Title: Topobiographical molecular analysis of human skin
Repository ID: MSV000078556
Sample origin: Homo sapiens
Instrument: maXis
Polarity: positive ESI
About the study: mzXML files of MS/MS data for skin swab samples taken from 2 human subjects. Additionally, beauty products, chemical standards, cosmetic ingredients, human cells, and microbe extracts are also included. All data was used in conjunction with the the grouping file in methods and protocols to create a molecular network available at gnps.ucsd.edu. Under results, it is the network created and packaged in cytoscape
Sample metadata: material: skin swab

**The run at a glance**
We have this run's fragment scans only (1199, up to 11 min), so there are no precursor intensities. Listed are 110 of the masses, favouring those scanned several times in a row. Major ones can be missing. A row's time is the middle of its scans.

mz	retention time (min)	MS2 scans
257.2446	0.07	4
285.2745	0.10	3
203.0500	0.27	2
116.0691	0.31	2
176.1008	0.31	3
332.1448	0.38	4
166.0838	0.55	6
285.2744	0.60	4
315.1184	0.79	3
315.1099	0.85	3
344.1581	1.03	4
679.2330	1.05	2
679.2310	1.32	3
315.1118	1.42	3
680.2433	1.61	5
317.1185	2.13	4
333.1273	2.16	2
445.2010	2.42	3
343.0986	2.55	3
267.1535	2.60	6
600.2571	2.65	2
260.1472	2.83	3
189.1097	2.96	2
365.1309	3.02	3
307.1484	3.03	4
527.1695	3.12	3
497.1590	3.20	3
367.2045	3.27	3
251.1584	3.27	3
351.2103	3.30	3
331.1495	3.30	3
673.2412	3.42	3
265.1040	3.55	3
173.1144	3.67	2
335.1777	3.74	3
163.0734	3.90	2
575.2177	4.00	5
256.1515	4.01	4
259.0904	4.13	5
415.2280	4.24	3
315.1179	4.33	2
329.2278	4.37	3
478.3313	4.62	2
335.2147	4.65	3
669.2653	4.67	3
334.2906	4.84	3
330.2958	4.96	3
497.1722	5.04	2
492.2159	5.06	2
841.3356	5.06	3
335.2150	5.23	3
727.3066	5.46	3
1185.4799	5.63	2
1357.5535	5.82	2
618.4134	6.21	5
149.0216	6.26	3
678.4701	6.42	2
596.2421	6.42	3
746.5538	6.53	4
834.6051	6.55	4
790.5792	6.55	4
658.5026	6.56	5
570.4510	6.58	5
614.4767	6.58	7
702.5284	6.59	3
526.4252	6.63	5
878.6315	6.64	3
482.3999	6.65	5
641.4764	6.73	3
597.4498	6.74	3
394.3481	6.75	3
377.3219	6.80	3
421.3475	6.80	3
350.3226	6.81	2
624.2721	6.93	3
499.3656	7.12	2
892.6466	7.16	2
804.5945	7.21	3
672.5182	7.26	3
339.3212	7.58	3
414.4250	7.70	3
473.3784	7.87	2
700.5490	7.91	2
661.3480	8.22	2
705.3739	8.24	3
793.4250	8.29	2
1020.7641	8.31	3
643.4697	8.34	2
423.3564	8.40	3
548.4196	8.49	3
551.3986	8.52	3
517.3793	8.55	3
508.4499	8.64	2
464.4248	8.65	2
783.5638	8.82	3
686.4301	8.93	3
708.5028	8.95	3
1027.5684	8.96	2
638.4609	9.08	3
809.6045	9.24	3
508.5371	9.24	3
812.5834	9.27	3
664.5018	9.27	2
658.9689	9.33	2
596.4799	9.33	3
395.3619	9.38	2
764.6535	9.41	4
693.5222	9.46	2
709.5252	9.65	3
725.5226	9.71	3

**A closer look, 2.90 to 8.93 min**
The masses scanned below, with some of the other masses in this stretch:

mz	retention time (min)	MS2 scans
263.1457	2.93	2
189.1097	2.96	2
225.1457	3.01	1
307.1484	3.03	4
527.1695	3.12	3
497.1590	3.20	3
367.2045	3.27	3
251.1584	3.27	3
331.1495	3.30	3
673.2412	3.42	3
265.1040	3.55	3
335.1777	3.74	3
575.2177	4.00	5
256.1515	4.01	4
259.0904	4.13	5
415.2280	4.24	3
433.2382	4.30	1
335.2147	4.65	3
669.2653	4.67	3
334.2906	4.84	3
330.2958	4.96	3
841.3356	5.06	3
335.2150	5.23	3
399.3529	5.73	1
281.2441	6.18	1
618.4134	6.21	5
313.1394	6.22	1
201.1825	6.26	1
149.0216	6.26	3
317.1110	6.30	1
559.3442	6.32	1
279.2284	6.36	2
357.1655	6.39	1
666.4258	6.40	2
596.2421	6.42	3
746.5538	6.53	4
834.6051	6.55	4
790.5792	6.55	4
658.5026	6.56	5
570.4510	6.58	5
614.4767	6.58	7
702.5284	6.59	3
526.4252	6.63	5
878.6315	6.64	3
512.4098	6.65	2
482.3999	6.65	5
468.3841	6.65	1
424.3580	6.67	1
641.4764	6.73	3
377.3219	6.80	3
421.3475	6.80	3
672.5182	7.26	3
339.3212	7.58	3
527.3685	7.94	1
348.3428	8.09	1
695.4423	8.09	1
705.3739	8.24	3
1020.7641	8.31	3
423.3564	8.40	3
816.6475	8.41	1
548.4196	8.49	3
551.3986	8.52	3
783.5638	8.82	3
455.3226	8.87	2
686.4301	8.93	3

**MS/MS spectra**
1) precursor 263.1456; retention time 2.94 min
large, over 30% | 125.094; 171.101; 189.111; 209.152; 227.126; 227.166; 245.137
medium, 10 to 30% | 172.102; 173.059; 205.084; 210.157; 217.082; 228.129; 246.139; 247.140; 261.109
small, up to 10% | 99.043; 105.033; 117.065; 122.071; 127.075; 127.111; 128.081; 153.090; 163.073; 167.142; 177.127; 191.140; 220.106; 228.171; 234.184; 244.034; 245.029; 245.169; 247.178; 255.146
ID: A weak lead: MG 9:1;O2, C12H22O6, [M+H]+. Estimated probability 0.58.
Peak assignments: m/z 245.137 C12H21O5+ loss of H2O; m/z 227.126 C12H19O4+ loss of 2 H2O; m/z 189.111 C9H17O4+ loss of C3H6O2; m/z 171.101 C9H15O3+ loss of C3H8O3; m/z 167.142 C11H19O+ loss of CH4O5; m/z 163.073 C10H11O2+; m/z 153.090 C9H13O2+; m/z 127.111 C8H15O+ loss of C4H8O5; m/z 127.075 C7H11O2+ loss of C5H12O4; m/z 125.094 C8H13O+ loss of C4H10O5; m/z 105.033 C7H5O+; m/z 99.043 C5H7O2+ loss of C7H16O4

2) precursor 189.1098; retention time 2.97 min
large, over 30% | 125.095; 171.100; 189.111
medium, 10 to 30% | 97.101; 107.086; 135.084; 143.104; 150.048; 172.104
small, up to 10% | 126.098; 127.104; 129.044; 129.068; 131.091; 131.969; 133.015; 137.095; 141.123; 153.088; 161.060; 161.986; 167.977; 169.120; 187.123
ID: Tentatively Azelaic acid, O=C(O)CCCCCCCC(=O)O (C9H16O4, [M+H]+). Estimated probability 0.65.
Peak assignments: m/z 189.111 C9H17O4+ precursor; m/z 171.100 C9H15O3+ loss of H2O; m/z 125.095 C8H13O+ loss of CH2O2 + H2O; m/z 107.086 C8H11+; m/z 97.101 C7H13+ loss of C2H4O4
Chance of each structure for C9H16O4 [M+H]+: Azelaic acid, O=C(O)CCCCCCCC(=O)O 65%; something else 35%

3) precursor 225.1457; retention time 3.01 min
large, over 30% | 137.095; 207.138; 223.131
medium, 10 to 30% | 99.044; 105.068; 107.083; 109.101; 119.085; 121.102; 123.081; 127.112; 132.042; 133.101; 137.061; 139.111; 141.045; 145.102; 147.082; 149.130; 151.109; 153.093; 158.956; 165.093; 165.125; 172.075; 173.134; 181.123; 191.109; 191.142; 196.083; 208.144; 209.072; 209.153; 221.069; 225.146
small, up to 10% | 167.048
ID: Likely formula C13H20O3 ([M+H]+, ion C13H21O3+). A better scan would help confirm this. Estimated probability 0.72.
Peak assignments: m/z 225.146 C13H21O3+ precursor; m/z 207.138 C13H19O2+ loss of H2O; m/z 181.123 C11H17O2+ loss of C2H4O; m/z 165.125 C11H17O+ loss of C2H4O2; m/z 149.130 C11H17+ loss of C2H4O3; m/z 145.102 C11H13+; m/z 139.111 C9H15O+ loss of C4H6O2; m/z 137.095 C9H13O+ loss of C4H8O2; m/z 133.101 C10H13+ loss of C3H8O3; m/z 127.112 C8H15O+ loss of C5H6O2; m/z 123.081 C8H11O+ loss of C5H10O2; m/z 121.102 C9H13+ loss of C4H8O3; m/z 119.085 C9H11+ loss of C4H10O3; m/z 109.101 C8H13+ loss of C5H8O3; m/z 107.083 C8H11+ loss of C5H10O3; m/z 105.068 C8H9+ loss of C5H12O3; m/z 99.044 C5H7O2+ loss of C8H14O

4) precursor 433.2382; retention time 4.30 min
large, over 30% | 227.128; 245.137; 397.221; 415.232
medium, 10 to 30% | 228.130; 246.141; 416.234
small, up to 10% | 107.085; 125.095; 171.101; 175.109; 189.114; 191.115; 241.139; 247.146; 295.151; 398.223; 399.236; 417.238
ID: Best ion formula, uncertain: C21H37O9+.
Peak assignments: m/z 415.232 C21H35O8+ loss of H2O; m/z 397.221 C21H33O7+ loss of 2 H2O; m/z 245.137 C12H21O5+ loss of C9H16O4; m/z 227.128 C12H19O4+; m/z 171.101 C9H15O3+; m/z 125.095 C8H13O+; m/z 107.085 C8H11+

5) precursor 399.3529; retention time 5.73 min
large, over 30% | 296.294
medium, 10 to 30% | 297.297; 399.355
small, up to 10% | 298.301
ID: Likely pendecamaine, CCCCCCCCCCCCCCCC(=O)NCCC[N+](C)(C)CC(=O)[O-] or a close isomer (C23H46N2O3, [M+H]+). Estimated probability 0.80.
Peak assignments: m/z 399.355 C23H47N2O3+ precursor; m/z 296.294 C19H38NO+ loss of C4H9NO2

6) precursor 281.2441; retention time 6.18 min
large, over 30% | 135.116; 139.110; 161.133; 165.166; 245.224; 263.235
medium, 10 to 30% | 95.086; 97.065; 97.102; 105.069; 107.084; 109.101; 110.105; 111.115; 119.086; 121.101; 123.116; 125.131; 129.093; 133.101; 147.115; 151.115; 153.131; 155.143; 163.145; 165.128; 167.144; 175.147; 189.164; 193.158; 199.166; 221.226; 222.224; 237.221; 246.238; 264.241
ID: Best ion formula, uncertain: C18H33O2+. A better scan would help confirm this. Estimated probability 0.84.
Peak assignments: m/z 263.235 C18H31O+ loss of H2O; m/z 245.224 C18H29+ loss of 2 H2O; m/z 237.221 C16H29O+ loss of C2H4O; m/z 221.226 C16H29+ loss of C2H4O2; m/z 199.166 C12H23O2+ loss of C6H10; m/z 193.158 C13H21O+ loss of C5H12O; m/z 167.144 C11H19O+ loss of C7H14O; m/z 165.128 C11H17O+ loss of C7H16O; m/z 163.145 C12H19+ loss of C6H14O2; m/z 155.143 C10H19O+ loss of C8H14O; m/z 147.115 C11H15+; m/z 139.110 C9H15O+ loss of C9H18O; m/z 135.116 C10H15+ loss of C8H18O2; m/z 133.101 C10H13+; m/z 125.131 C9H17+ loss of C9H16O2; m/z 123.116 C9H15+ loss of C9H18O2; m/z 121.101 C9H13+ loss of C9H20O2; m/z 119.086 C9H11+; m/z 111.115 C8H15+ loss of C10H18O2; m/z 109.101 C8H13+ loss of C10H20O2; m/z 107.084 C8H11+ loss of C10H22O2; m/z 105.069 C8H9+; m/z 97.102 C7H13+ loss of C11H20O2; m/z 97.065 C6H9O+ loss of C12H24O; m/z 95.086 C7H11+ loss of C11H22O2

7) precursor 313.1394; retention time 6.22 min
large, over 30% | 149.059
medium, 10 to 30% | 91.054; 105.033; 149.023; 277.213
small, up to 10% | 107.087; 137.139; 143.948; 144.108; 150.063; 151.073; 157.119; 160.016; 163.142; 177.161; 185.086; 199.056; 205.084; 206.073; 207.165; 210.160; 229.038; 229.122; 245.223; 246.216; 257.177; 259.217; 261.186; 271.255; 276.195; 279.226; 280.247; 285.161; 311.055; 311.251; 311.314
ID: Best ion formula, uncertain: C14H21N2O6+. The call may need more than this one scan. Estimated probability 0.64.
Peak assignments: m/z 205.084 C12H13O3+ loss of C2H8N2O3; m/z 177.161 C13H21+ loss of CN2O6; m/z 151.073 C9H11O2+ loss of C5H10N2O4; m/z 149.059 C9H9O2+ loss of C5H12N2O4; m/z 149.023 C8H5O3+ loss of C6H16N2O3; m/z 107.087 C8H11+; m/z 105.033 C7H5O+; m/z 91.054 C7H7+

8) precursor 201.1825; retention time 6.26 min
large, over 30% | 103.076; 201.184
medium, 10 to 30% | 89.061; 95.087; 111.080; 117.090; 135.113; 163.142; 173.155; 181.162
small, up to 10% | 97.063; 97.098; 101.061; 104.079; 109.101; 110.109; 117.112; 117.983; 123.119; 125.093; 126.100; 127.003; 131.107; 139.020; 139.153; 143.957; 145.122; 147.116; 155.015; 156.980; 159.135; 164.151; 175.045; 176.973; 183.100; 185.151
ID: Best ion formula, uncertain: C12H25O2+.

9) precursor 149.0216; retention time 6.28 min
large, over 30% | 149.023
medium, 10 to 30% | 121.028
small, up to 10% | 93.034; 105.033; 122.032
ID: Best ion formula, uncertain: C8H5O3+. Estimated probability 0.64.
Peak assignments: m/z 149.023 C8H5O3+ precursor; m/z 121.028 C7H5O2+ loss of CO; m/z 105.033 C7H5O+ loss of CO2; m/z 93.034 C6H5O+ loss of C2O2

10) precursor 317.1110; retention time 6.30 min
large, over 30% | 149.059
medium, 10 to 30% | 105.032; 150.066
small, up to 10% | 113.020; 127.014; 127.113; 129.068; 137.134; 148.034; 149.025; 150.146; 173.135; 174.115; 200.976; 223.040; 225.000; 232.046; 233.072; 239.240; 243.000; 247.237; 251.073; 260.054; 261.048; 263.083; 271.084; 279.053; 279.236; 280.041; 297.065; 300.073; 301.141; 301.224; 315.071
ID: Best ion formula, uncertain: C15H22ClO5+. A better scan would help confirm this. Estimated probability 0.73.
Peak assignments: m/z 263.083 C15H16ClO2+ loss of 3 H2O; m/z 261.048 C11H14ClO5+ loss of C4H8; m/z 233.072 C14H14ClO+; m/z 149.059 C9H9O2+ loss of C6H13ClO3; m/z 129.068 C10H9+; m/z 127.014 C3H8ClO3+ loss of C12H14O2; m/z 105.032 C7H5O+
Chance of each structure for C15H21ClO5 [M+H]+: 2-[2-[2-(2-chloroethoxy)ethoxy]ethoxy]ethyl benzoate, O=C(OCCOCCOCCOCCCl)c1ccccc1 (in silico) 11%; something else 89%

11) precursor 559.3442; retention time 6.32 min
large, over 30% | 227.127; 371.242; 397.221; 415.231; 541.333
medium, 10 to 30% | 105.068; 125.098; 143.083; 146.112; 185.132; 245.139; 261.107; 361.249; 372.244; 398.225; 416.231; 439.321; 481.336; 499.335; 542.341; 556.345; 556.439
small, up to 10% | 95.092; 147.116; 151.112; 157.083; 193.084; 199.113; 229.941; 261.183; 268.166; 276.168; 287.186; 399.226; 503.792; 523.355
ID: Best ion formula, uncertain: C29H51O10+.
Peak assignments: m/z 541.333 C29H49O9+ loss of H2O; m/z 439.321 C22H47O8+ loss of C7H4O2; m/z 415.231 C21H35O8+ loss of C8H16O2; m/z 397.221 C21H33O7+ loss of C8H18O3; m/z 371.242 C20H35O6+ loss of C9H16O4; m/z 287.186 C15H27O5+; m/z 261.183 C17H25O2+; m/z 245.139 C12H21O5+; m/z 227.127 C12H19O4+; m/z 193.084 C11H13O3+; m/z 185.132 C14H17+; m/z 157.083 C8H13O3+; m/z 151.112 C10H15O+; m/z 147.116 C11H15+; m/z 143.083 C11H11+; m/z 105.068 C8H9+

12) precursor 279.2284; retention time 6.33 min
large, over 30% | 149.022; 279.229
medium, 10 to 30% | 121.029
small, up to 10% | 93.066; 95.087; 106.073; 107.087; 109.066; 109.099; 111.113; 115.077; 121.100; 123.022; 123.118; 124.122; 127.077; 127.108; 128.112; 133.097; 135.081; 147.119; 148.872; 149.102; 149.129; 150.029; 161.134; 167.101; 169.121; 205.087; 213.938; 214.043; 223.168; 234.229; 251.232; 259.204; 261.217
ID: Best ion formula, uncertain: C18H31O2+. A better scan would help confirm this. Some main peaks are unassigned, so the spectrum may be mixed.

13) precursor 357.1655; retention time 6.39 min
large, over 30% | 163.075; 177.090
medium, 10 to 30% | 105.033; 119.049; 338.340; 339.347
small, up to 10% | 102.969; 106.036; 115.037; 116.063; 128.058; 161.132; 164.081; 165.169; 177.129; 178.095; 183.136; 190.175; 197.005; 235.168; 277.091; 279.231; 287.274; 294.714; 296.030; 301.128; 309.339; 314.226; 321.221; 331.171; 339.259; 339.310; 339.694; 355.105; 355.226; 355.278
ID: Best ion formula, uncertain: C21H25O5+. A better scan would help confirm this. Estimated probability 0.87.
Peak assignments: m/z 183.136 C11H19O2+ loss of C10H6O3; m/z 177.090 C11H13O2+ loss of C10H12O3; m/z 163.075 C10H11O2+ loss of C11H14O3; m/z 119.049 C8H7O+; m/z 105.033 C7H5O+

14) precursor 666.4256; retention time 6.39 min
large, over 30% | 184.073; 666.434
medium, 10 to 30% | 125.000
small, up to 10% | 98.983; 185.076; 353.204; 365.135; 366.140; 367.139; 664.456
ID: Likely the lipid PC 25:1;O2 (C33H64NO10P, [M+H]+). Estimated probability 0.78.
Peak assignments: m/z 666.434 C33H65NO10P+ precursor; m/z 125.000 C2H6O4P+

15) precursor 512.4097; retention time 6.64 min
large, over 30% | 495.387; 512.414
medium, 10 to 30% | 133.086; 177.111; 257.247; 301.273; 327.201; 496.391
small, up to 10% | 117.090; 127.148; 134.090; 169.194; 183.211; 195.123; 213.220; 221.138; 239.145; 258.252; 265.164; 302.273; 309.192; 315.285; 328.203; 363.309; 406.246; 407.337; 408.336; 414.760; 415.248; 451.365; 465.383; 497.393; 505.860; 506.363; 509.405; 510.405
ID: [M+NH4]+ of C26H54O8; a weak lead is Dodecylheptaglycol, CCCCCCCCCCCCOCCOCCOCCOCCOCCOCCOCCO or something close to it. Estimated probability 0.58.
Peak assignments: m/z 512.414 C26H58NO8+ precursor; m/z 495.387 C26H55O8+ loss of NH3; m/z 327.201 C14H31O8+ loss of C12H27N; m/z 265.164 C12H25O6+; m/z 257.247 C16H33O2+; m/z 221.138 C10H21O5+; m/z 213.220 C14H29O+; m/z 177.111 C8H17O4+; m/z 133.086 C6H13O3+

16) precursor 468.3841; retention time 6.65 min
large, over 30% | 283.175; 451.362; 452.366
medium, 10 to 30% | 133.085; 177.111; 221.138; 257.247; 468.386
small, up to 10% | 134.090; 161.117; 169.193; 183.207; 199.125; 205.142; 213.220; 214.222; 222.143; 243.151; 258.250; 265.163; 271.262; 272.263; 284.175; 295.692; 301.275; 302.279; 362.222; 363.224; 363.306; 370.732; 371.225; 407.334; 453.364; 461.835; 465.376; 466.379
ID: [M+NH4]+ of C24H50O7; a weak lead is Hexaethylene glycol monododecyl ether, CCCCCCCCCCCCOCCOCCOCCOCCOCCOCCO or something close to it. Estimated probability 0.50.
Peak assignments: m/z 451.362 C24H51O7+ loss of NH3; m/z 363.306 C20H43O5+ loss of C4H11NO2; m/z 283.175 C12H27O7+ loss of C12H27N; m/z 257.247 C16H33O2+; m/z 169.193 C12H25+
Chance of each structure for C24H50O7 [M+NH4]+: Hexaethylene glycol monododecyl ether, CCCCCCCCCCCCOCCOCCOCCOCCOCCOCCO 37%; something else 63%

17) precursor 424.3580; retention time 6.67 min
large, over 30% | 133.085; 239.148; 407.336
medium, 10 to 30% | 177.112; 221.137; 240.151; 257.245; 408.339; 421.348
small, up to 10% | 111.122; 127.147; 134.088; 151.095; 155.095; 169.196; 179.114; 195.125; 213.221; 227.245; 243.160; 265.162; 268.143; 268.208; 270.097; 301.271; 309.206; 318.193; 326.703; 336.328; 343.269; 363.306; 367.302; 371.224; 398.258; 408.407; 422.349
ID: [M+NH4]+ of C22H46O6; a weak lead is Laureth-5, CCCCCCCCCCCCOCCOCCOCCOCCOCCO or something close to it. A better scan would help confirm this. Estimated probability 0.69.
Peak assignments: m/z 407.336 C22H47O6+ loss of NH3; m/z 363.306 C20H43O5+ loss of C2H7NO; m/z 239.148 C10H23O6+ loss of C12H27N; m/z 213.221 C14H29O+; m/z 169.196 C12H25+; m/z 151.095 C6H15O4+; m/z 127.147 C9H19+

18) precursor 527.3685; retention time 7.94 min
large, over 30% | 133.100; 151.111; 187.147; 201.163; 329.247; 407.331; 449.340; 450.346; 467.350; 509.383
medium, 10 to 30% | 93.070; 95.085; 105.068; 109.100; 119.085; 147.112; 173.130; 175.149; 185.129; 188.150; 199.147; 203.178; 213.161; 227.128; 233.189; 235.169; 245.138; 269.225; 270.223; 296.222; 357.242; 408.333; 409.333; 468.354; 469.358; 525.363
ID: Composition C33H51O5+; not identified further. A better scan would help confirm this. Estimated probability 0.96.
Peak assignments: m/z 467.350 C31H47O3+ loss of C2H4O2; m/z 449.340 C31H45O2+ loss of C2H6O3; m/z 407.331 C29H43O+ loss of C4H8O4; m/z 357.242 C23H33O3+ loss of C10H18O2; m/z 329.247 C22H33O2+ loss of C11H18O3; m/z 269.225 C20H29+; m/z 245.138 C12H21O5+; m/z 235.169 C15H23O2+; m/z 233.189 C16H25O+; m/z 227.128 C12H19O4+; m/z 213.161 C16H21+; m/z 203.178 C15H23+; m/z 201.163 C15H21+; m/z 199.147 C15H19+; m/z 187.147 C14H19+; m/z 175.149 C13H19+; m/z 173.130 C13H17+; m/z 151.111 C10H15O+; m/z 133.100 C10H13+; m/z 119.085 C9H11+; m/z 109.100 C8H13+; m/z 105.068 C8H9+; m/z 95.085 C7H11+; m/z 93.070 C7H9+
Chance of each structure for C33H50O5 [M+H]+: COC(=O)C12CCC3(C)C(=CCC4C5(C)CCC(=O)C(C)(C)C5CCC43C)C1CC(C)(C)C(OC(C)=O)C2 6%; COC(=O)C12CCC(C)=C(C=CC34OC3(C)CCC3C(C)(C)C(OC(C)=O)CCC34C)C1CC(C)(C)CC2 4%; something else 90%

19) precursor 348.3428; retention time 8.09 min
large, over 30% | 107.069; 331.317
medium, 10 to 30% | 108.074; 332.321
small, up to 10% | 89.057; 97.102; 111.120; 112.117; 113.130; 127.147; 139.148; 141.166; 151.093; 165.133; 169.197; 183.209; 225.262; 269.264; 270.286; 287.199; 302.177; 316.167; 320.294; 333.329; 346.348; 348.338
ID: Likely formula C20H42O3 ([M+NH4]+, ion C20H46NO3+). A better scan would help confirm this. Estimated probability 0.84.
Peak assignments: m/z 331.317 C20H43O3+ loss of NH3; m/z 183.209 C13H27+; m/z 139.148 C10H19+; m/z 127.147 C9H19+; m/z 107.069 C4H11O3+; m/z 97.102 C7H13+
Chance of each structure for C20H42O3 [M+NH4]+: 2-(2-hexadecoxyethoxy)ethanol, CCCCCCCCCCCCCCCCOCCOCCO 28%; something else 72%

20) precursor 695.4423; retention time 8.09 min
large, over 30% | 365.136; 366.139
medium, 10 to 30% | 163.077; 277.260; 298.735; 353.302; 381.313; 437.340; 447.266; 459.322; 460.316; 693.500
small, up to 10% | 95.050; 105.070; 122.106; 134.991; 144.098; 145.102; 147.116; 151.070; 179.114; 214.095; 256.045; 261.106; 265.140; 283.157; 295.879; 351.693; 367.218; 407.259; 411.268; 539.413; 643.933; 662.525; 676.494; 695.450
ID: Best ion formula, uncertain: C37H68KO9+. Another ion of the same compound would help confirm this.

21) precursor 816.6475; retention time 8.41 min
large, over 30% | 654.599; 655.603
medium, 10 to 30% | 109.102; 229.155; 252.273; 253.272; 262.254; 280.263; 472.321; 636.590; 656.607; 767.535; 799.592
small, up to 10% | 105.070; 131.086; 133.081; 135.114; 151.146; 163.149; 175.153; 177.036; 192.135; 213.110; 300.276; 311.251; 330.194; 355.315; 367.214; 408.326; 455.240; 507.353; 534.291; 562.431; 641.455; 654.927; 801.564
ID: A weak lead: HexCer 40:1;O4, C46H89NO10, [M+H]+. A better scan would help confirm this. Estimated probability 0.67.
Peak assignments: m/z 655.603 C44H79O3+; m/z 654.599 C40H80NO5+ loss of C6H10O5; m/z 636.590 C40H78NO4+ loss of C6H12O6; m/z 562.431 C30H60NO8+; m/z 507.353 C26H51O9+; m/z 472.321 C25H46NO7+; m/z 355.315 C22H43O3+; m/z 280.263 C18H34NO+; m/z 262.254 C18H32N+; m/z 229.155 C16H21O+; m/z 213.110 C11H17O4+; m/z 177.036 C6H9O6+; m/z 163.149 C12H19+; m/z 151.146 C11H19+; m/z 131.086 C10H11+; m/z 109.102 C8H13+; m/z 105.070 C8H9+

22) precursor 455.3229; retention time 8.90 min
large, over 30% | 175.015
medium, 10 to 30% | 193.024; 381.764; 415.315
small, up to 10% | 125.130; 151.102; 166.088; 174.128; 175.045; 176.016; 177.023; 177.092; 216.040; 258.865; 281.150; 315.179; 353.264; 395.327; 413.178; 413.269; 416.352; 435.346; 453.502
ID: Best ion formula, uncertain: C26H48O4P+. A better scan would help confirm this. Estimated probability 0.66.
Peak assignments: m/z 125.130 C9H17+
Chance of each structure for C26H47O4P [M+H]+: bis(8-methylnonyl) phenyl phosphate, CC(C)CCCCCCCOP(=O)(OCCCCCCCC(C)C)Oc1ccccc1 9%; didecyl phenyl phosphate, CCCCCCCCCCOP(=O)(OCCCCCCCCCC)Oc1ccccc1 5%; something else 86%

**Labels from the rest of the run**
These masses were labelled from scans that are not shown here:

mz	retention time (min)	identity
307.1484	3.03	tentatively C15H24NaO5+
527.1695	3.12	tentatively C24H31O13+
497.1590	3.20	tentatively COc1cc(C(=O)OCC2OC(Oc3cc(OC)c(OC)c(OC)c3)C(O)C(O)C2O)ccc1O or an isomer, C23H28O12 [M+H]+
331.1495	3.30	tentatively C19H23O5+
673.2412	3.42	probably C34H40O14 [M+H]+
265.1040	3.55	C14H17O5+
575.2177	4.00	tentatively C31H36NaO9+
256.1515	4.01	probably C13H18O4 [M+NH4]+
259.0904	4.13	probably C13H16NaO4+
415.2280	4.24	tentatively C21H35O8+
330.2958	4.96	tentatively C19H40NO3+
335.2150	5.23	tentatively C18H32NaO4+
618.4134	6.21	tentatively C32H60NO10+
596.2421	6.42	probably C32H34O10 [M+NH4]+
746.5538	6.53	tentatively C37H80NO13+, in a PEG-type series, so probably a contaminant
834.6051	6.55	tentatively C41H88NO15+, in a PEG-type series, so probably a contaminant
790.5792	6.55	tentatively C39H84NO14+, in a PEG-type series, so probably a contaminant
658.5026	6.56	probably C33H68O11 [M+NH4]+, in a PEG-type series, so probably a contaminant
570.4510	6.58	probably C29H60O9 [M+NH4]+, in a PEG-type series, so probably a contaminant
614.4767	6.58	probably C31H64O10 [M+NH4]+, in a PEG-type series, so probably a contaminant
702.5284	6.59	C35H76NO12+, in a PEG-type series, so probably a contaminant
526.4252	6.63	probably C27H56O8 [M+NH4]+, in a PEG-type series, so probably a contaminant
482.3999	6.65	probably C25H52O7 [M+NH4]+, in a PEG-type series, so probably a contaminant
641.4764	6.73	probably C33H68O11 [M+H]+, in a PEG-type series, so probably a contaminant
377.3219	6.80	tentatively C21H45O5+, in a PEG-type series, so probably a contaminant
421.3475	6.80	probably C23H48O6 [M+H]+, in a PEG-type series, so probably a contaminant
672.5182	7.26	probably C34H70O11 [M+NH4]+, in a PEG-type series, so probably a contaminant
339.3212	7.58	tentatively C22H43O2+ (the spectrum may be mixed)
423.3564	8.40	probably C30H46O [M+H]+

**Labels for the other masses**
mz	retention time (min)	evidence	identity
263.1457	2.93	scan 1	tentatively MG 9:1;O2, C12H22O6 [M+H]+
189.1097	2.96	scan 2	tentatively Azelaic acid, C9H16O4 [M+H]+
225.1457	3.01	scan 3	probably C13H20O3 [M+H]+
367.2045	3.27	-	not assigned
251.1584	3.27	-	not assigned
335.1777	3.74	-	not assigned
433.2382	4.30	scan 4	tentatively C21H37O9+
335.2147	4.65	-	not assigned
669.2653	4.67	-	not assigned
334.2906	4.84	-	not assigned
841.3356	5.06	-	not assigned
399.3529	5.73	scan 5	likely pendecamaine or an isomer, C23H46N2O3 [M+H]+, usually a lab contaminant
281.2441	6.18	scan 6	tentatively C18H33O2+
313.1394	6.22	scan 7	tentatively C14H21N2O6+
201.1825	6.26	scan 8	tentatively C12H25O2+
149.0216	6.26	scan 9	tentatively C8H5O3+
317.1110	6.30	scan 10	tentatively C15H22ClO5+
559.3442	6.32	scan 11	tentatively C29H51O10+
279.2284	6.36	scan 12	tentatively C18H31O2+ (the spectrum may be mixed)
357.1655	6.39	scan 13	tentatively C21H25O5+
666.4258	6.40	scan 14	likely PC 25:1;O2, C33H64NO10P [M+H]+
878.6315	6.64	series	likely an ethoxylated polymer, in a series 44.026 Da apart in neutral mass
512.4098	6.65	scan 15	tentatively Dodecylheptaglycol or an isomer, C26H54O8 [M+NH4]+, usually a lab contaminant
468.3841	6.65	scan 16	tentatively Hexaethylene glycol monododecyl ether or an isomer, C24H50O7 [M+NH4]+, usually a lab contaminant
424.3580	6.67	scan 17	tentatively Laureth-5 or an isomer, C22H46O6 [M+NH4]+, usually a lab contaminant
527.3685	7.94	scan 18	probably C33H51O5+
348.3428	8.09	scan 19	probably C20H42O3 [M+NH4]+, in a PEG-type series, so probably a contaminant
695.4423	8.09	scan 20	tentatively C37H68KO9+
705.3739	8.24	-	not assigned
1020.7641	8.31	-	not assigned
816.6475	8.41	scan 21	tentatively HexCer 40:1;O4, C46H89NO10 [M+H]+
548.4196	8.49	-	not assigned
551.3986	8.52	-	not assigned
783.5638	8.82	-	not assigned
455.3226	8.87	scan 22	tentatively C26H48O4P+
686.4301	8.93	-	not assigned